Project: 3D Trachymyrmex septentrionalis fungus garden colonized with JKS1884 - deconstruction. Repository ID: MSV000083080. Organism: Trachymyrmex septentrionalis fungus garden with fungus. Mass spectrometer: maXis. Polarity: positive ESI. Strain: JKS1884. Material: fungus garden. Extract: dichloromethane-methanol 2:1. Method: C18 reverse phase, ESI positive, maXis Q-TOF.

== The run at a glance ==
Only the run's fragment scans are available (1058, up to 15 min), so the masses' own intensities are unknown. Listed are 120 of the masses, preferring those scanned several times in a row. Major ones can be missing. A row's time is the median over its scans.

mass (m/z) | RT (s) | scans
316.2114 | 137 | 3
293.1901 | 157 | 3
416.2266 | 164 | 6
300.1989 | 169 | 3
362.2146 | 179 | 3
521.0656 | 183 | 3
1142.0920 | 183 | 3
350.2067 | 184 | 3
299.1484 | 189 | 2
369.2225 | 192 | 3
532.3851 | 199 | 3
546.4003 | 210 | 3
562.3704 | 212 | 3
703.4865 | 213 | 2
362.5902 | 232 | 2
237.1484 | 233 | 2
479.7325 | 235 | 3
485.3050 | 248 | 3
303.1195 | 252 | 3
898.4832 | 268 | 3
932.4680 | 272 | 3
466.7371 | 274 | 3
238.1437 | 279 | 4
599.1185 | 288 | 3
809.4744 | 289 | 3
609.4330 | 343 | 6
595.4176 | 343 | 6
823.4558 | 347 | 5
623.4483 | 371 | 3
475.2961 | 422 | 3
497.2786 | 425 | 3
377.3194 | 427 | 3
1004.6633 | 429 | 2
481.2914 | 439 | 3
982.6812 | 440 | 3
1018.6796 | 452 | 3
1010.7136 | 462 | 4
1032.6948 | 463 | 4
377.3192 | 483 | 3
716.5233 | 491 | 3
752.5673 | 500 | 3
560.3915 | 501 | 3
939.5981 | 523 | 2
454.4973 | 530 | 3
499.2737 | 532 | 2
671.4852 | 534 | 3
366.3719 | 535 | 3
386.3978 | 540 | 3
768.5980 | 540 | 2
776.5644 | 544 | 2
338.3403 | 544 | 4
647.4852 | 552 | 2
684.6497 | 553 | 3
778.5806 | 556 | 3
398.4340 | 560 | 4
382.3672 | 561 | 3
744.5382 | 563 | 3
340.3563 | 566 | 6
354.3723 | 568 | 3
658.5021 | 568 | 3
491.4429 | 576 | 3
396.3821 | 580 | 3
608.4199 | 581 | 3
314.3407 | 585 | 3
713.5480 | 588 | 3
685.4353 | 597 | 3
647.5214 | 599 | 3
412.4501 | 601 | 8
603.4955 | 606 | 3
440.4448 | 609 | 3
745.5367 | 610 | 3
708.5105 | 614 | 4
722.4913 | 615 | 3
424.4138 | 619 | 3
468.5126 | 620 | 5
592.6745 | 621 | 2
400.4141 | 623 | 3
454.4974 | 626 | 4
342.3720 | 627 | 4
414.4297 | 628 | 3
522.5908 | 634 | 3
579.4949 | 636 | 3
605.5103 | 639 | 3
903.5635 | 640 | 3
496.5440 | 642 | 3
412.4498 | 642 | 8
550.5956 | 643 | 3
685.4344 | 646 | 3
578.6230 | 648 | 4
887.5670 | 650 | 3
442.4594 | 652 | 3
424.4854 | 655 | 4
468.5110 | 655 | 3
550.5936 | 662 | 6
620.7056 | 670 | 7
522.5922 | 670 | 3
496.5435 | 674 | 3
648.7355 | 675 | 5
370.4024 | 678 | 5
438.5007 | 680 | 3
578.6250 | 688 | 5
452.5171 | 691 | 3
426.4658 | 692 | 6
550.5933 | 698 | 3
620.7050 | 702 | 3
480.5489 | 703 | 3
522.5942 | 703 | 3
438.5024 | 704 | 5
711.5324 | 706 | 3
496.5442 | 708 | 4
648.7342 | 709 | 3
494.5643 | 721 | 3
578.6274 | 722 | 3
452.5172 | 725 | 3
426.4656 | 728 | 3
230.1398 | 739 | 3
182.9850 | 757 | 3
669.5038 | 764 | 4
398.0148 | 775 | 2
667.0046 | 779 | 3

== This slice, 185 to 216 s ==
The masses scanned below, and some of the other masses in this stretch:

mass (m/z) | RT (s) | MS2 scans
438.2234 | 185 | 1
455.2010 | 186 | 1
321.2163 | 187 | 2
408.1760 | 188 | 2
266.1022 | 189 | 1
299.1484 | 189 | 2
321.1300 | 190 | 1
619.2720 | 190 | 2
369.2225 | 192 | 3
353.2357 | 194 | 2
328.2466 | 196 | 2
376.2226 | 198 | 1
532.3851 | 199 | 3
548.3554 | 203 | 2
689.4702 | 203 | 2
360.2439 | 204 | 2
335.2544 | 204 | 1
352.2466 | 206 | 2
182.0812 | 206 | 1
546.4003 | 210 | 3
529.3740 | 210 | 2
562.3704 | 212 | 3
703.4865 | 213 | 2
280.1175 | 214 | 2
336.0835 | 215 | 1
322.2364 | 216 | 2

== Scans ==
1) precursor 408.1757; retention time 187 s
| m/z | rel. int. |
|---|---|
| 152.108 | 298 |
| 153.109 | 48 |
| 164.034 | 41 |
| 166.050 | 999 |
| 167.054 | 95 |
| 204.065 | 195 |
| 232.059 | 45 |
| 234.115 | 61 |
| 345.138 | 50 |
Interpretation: Best ion formula, uncertain: C19H26N3O7+. Estimated probability 0.60.

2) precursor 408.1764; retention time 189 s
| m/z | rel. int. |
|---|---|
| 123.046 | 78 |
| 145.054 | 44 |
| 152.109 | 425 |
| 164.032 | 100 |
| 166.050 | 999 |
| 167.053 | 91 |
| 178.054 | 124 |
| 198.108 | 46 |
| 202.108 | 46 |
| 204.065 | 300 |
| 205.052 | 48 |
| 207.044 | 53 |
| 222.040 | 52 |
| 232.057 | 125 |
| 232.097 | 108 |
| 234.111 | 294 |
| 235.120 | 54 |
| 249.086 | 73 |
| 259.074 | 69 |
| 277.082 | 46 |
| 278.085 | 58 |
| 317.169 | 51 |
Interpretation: Fragments: 232.097 C13H14NO3+, 232.057 C7H10N3O6+, 222.040 C10H8NO5+, 204.065 C11H10NO3+, 202.108 C9H16NO4+, 166.050 C8H8NO3+. Best ion formula, uncertain: C19H26N3O7+. Estimated probability 0.60.

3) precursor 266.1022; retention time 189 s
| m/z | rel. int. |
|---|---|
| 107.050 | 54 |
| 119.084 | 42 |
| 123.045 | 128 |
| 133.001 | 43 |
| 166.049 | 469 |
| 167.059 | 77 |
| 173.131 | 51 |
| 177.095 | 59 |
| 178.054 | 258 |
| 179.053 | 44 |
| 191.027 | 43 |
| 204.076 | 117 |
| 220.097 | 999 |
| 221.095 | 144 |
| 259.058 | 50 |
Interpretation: Mass differences fit CH2O2 to 220.097. The ion is C13H16NO5+. This scan alone may not settle the call. Estimated probability 0.94.

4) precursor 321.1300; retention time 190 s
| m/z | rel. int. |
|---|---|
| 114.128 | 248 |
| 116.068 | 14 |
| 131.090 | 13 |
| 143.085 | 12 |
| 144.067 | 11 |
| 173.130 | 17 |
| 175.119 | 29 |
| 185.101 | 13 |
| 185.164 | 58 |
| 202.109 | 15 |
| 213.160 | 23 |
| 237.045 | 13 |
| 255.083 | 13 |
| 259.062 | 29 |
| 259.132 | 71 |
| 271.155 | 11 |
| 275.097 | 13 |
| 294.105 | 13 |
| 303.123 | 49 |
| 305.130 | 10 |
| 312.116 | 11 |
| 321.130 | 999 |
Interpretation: Best ion formula, uncertain: C15H22NaO6+. This scan alone may not settle the call.

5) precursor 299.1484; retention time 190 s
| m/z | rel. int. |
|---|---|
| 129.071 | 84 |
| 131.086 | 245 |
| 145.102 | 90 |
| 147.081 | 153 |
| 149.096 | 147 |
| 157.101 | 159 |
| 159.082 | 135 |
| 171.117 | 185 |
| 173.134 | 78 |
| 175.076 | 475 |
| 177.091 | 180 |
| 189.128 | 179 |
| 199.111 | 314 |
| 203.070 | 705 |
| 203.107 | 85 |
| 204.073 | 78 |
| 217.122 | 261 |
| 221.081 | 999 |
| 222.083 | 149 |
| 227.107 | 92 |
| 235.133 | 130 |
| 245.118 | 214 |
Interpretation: Hydroheptilidic-acid, C15H22O6, [M+H]+, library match (level 2). SMILES CC(C)C1CCC2(O)COC(=O)C2C1C=C(CO)C(=O)O

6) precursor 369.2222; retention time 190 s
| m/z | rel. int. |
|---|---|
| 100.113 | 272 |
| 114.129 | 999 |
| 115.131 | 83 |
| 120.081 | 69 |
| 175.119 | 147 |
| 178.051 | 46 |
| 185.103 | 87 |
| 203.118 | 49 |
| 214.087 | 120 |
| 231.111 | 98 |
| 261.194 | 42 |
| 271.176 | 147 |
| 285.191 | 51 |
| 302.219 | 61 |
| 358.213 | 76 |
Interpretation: Small ions: 120.081 C8H10N+, 114.129 C7H16N+, 100.113 C6H14N+.

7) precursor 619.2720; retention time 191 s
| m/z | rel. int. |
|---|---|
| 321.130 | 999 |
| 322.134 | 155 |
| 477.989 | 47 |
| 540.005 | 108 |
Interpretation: Comes out with scan 5, and together they fit one molecule, C15H22O6, as [M+H]+ there and [2M+Na]+ here. So this ion is probably C30H44NaO12+.

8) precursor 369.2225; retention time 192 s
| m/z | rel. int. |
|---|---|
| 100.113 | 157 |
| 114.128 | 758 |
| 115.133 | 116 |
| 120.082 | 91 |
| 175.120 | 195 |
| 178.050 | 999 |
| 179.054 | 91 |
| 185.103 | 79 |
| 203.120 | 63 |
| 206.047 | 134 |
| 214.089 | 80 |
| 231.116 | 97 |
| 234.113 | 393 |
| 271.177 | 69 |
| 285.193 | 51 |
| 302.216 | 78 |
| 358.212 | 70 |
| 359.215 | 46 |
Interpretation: Small ions: 114.128 C7H16N+, 100.113 C6H14N+.

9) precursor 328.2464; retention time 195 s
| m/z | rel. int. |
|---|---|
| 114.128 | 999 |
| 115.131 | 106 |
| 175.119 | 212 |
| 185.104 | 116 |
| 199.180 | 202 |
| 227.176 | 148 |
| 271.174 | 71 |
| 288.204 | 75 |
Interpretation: Best ion formula, uncertain: C18H34NO4+. This scan alone may not settle the call. Estimated probability 0.77.

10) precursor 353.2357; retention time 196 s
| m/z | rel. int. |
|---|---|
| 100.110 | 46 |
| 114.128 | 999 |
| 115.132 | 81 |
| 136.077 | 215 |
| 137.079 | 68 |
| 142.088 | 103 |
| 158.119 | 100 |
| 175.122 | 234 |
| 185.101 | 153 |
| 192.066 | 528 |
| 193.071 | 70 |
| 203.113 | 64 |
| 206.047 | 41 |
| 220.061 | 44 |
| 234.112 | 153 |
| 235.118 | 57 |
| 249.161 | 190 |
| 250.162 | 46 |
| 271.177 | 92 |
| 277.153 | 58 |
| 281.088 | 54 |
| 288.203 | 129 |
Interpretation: Small ions: 136.077 C8H10NO+, 114.128 C7H16N+.

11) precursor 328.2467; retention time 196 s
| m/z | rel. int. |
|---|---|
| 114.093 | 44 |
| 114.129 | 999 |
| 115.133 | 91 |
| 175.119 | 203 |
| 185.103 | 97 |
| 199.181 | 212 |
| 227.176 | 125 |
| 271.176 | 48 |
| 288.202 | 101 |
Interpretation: Best ion formula, uncertain: C18H34NO4+. This scan alone may not settle the call.

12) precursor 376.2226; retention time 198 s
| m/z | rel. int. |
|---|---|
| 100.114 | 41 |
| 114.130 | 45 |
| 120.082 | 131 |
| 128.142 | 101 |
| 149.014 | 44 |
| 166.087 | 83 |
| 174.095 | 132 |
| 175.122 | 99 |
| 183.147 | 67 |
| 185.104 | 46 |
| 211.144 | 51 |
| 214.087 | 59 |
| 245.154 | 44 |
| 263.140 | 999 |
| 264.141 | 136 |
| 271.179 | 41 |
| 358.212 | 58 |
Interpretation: Fragments: 263.140 C14H19N2O3+, 166.087 C9H12NO2+, 120.082 C8H10N+. Ion C20H30N3O4+, likely [M+H]+ of C20H29N3O4; structure open. Estimated probability 0.88.
Possible structures for C20H29N3O4 [M+H]+ (probability):
Ile-Pro-Phe, CCC(C)C(N)C(=O)N1CCCC1C(=O)NC(Cc1ccccc1)C(=O)O, p=0.38
Leu-Pro-Phe, CC(C)CC(N)C(=O)N1CCCC1C(=O)NC(Cc1ccccc1)C(=O)O, p=0.12
none of these, p=0.50

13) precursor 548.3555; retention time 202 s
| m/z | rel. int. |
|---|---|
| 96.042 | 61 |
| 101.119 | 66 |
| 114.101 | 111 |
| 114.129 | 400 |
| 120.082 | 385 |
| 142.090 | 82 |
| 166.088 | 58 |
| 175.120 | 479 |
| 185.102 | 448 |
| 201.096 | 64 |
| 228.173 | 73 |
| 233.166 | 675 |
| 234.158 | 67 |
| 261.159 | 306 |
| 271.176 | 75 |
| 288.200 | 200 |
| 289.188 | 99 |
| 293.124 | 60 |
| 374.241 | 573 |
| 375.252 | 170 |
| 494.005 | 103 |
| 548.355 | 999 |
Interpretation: Unassigned.

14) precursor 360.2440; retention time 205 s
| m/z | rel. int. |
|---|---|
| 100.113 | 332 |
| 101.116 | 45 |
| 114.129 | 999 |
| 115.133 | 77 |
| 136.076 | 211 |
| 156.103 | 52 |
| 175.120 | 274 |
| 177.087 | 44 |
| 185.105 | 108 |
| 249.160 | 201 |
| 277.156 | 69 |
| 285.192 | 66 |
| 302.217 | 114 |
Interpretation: Small ions: 156.103 C8H14NO2+, 114.129 C7H16N+.

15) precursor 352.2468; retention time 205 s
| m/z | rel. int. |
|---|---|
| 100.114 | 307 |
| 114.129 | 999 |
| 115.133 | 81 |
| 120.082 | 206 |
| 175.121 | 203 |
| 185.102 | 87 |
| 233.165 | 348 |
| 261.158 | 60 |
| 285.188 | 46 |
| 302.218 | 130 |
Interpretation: Best ion formula, uncertain: C20H34NO4+. This scan alone may not settle the call. Estimated probability 0.55.

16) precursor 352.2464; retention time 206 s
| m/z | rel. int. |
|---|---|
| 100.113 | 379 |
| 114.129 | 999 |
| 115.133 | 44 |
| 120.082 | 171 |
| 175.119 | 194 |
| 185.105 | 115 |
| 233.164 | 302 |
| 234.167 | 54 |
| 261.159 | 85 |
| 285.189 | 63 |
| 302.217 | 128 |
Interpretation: Best ion formula, uncertain: C20H34NO4+. This scan alone may not settle the call.

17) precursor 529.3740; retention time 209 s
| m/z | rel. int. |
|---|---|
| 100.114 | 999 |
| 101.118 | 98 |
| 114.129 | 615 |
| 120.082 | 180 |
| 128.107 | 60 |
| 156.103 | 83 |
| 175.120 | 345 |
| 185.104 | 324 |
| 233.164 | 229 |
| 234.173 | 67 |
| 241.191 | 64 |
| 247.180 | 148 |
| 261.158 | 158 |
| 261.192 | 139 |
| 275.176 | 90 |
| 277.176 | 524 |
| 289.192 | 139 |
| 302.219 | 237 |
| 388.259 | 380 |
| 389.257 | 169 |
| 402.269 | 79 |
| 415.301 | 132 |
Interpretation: Small ions: 156.103 C8H14NO2+, 114.129 C7H16N+.

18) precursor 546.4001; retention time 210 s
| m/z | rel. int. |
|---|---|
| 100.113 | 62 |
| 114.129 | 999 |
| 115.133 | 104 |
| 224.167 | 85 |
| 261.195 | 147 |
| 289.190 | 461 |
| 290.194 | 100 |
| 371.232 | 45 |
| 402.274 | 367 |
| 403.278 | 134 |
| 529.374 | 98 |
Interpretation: Small ions: 114.129 C7H16N+, 100.113 C6H14N+.

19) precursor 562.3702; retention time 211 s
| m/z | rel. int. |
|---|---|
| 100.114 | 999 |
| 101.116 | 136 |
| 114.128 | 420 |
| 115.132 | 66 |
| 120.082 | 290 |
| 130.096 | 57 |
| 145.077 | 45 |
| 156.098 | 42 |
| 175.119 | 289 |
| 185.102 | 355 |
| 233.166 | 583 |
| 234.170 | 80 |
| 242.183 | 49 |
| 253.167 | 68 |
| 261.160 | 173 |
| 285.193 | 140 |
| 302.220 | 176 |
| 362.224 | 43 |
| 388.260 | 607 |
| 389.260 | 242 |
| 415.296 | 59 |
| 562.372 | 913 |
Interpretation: Best ion formula, uncertain: C28H48N7O5+. Estimated probability 0.69.

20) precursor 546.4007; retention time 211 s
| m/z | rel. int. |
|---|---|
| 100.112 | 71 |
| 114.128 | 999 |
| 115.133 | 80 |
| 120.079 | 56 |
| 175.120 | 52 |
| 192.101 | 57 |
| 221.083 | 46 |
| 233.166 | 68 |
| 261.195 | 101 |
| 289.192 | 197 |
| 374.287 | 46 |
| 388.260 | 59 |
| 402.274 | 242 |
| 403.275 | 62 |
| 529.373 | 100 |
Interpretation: Small ions: 114.128 C7H16N+, 100.112 C6H14N+.

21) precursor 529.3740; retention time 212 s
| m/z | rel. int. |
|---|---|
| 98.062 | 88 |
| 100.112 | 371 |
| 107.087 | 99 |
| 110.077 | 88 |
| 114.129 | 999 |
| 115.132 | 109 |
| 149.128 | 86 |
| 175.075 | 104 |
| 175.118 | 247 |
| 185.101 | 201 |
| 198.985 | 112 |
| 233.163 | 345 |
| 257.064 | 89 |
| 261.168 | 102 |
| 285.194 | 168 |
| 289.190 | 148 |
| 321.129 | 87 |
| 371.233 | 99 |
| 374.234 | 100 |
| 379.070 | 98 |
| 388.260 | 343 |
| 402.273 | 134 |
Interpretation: Small ions: 114.129 C7H16N+, 100.112 C6H14N+.

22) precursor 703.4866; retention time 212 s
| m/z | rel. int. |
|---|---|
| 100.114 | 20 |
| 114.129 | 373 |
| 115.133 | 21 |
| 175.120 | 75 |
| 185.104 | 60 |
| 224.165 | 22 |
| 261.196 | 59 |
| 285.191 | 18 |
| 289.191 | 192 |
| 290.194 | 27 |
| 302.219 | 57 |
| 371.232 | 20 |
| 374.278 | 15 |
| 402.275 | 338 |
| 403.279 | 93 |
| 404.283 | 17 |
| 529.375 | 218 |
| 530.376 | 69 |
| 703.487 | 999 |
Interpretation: Best ion formula, uncertain: C36H63N8O6+. Estimated probability 0.67.
Possible structures for C36H62N8O6 [M+H]+ (probability):
CCC(C)C(C(=O)NC(CCCN=C(N)N)C(=O)O)N(C)C(=O)C(CC(C)C)NC(=O)C(Cc1ccccc1)NC(=O)C(CC(C)C)N(C)C, p=0.17
none of these, p=0.83

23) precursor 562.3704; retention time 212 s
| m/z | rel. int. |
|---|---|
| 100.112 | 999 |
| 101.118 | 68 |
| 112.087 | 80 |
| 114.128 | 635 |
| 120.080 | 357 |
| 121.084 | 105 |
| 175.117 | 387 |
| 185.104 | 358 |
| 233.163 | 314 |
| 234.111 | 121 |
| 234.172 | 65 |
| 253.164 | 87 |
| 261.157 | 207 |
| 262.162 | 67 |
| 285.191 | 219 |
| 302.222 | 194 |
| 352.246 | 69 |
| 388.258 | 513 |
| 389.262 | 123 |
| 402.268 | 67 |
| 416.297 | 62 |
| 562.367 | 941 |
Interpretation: Small ions: 120.080 C8H10N+, 114.128 C7H16N+, 112.087 C5H10N3+, 100.112 C6H14N+.

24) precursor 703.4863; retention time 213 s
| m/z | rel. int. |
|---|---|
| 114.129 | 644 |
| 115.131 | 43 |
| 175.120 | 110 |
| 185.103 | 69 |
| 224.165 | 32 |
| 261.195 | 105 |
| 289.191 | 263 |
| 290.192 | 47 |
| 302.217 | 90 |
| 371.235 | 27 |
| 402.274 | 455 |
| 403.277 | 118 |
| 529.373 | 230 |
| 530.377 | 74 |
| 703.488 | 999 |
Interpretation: Peaks explained: 289.191 C17H25N2O2+, 224.165 C13H22NO2+, 185.103 C7H13N4O2+, 175.120 C6H15N4O2+. Best ion formula, uncertain: C36H63N8O6+. Estimated probability 0.67.
Possible structures for C36H62N8O6 [M+H]+ (probability):
CCC(C)C(C(=O)NC(CCCN=C(N)N)C(=O)O)N(C)C(=O)C(CC(C)C)NC(=O)C(Cc1ccccc1)NC(=O)C(CC(C)C)N(C)C, p=0.17
none of these, p=0.83

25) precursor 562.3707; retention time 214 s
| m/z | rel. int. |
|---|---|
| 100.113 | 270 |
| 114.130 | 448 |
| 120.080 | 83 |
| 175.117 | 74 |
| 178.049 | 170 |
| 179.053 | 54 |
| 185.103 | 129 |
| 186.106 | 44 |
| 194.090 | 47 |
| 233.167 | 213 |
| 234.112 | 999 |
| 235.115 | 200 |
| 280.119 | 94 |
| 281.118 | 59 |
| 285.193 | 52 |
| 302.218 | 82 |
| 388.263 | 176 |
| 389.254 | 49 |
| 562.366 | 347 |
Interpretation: Small ions: 120.080 C8H10N+, 100.113 C6H14N+.

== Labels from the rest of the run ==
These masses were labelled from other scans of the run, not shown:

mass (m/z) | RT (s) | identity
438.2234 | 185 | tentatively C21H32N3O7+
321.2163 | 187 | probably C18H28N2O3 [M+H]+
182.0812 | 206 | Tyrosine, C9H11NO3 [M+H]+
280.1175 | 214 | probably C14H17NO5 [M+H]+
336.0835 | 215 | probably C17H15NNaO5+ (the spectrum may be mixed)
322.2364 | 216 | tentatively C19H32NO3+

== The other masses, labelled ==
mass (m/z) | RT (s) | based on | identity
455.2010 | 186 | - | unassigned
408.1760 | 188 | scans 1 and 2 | tentatively C19H26N3O7+
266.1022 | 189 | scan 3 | probably C13H16NO5+
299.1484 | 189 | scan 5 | putatively Hydroheptilidic-acid, C15H22O6 [M+H]+
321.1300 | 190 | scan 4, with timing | probably [M+Na]+ of the molecule that gives 299.1484 (putatively Hydroheptilidic-acid)
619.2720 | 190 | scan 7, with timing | probably [2M+Na]+ of the molecule that gives 299.1484 (putatively Hydroheptilidic-acid)
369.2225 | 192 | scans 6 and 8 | unassigned
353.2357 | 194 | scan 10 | unassigned
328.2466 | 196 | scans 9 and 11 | tentatively C18H34NO4+
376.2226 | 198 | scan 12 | probably C20H29N3O4 [M+H]+
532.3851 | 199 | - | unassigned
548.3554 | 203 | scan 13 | unassigned
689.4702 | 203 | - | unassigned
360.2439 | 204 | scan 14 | unassigned
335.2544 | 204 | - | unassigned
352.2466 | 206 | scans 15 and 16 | tentatively C20H34NO4+
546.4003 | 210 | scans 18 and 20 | unassigned
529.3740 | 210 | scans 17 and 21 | unassigned
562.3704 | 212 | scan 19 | tentatively C28H48N7O5+
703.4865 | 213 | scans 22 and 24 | tentatively C36H63N8O6+

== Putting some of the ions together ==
- At 189 s, 3 masses probably come from one molecule, putatively Hydroheptilidic-acid (C15H22O6): 299.1484 [M+H]+, 321.1300 [M+Na]+ and 619.2720 [2M+Na]+.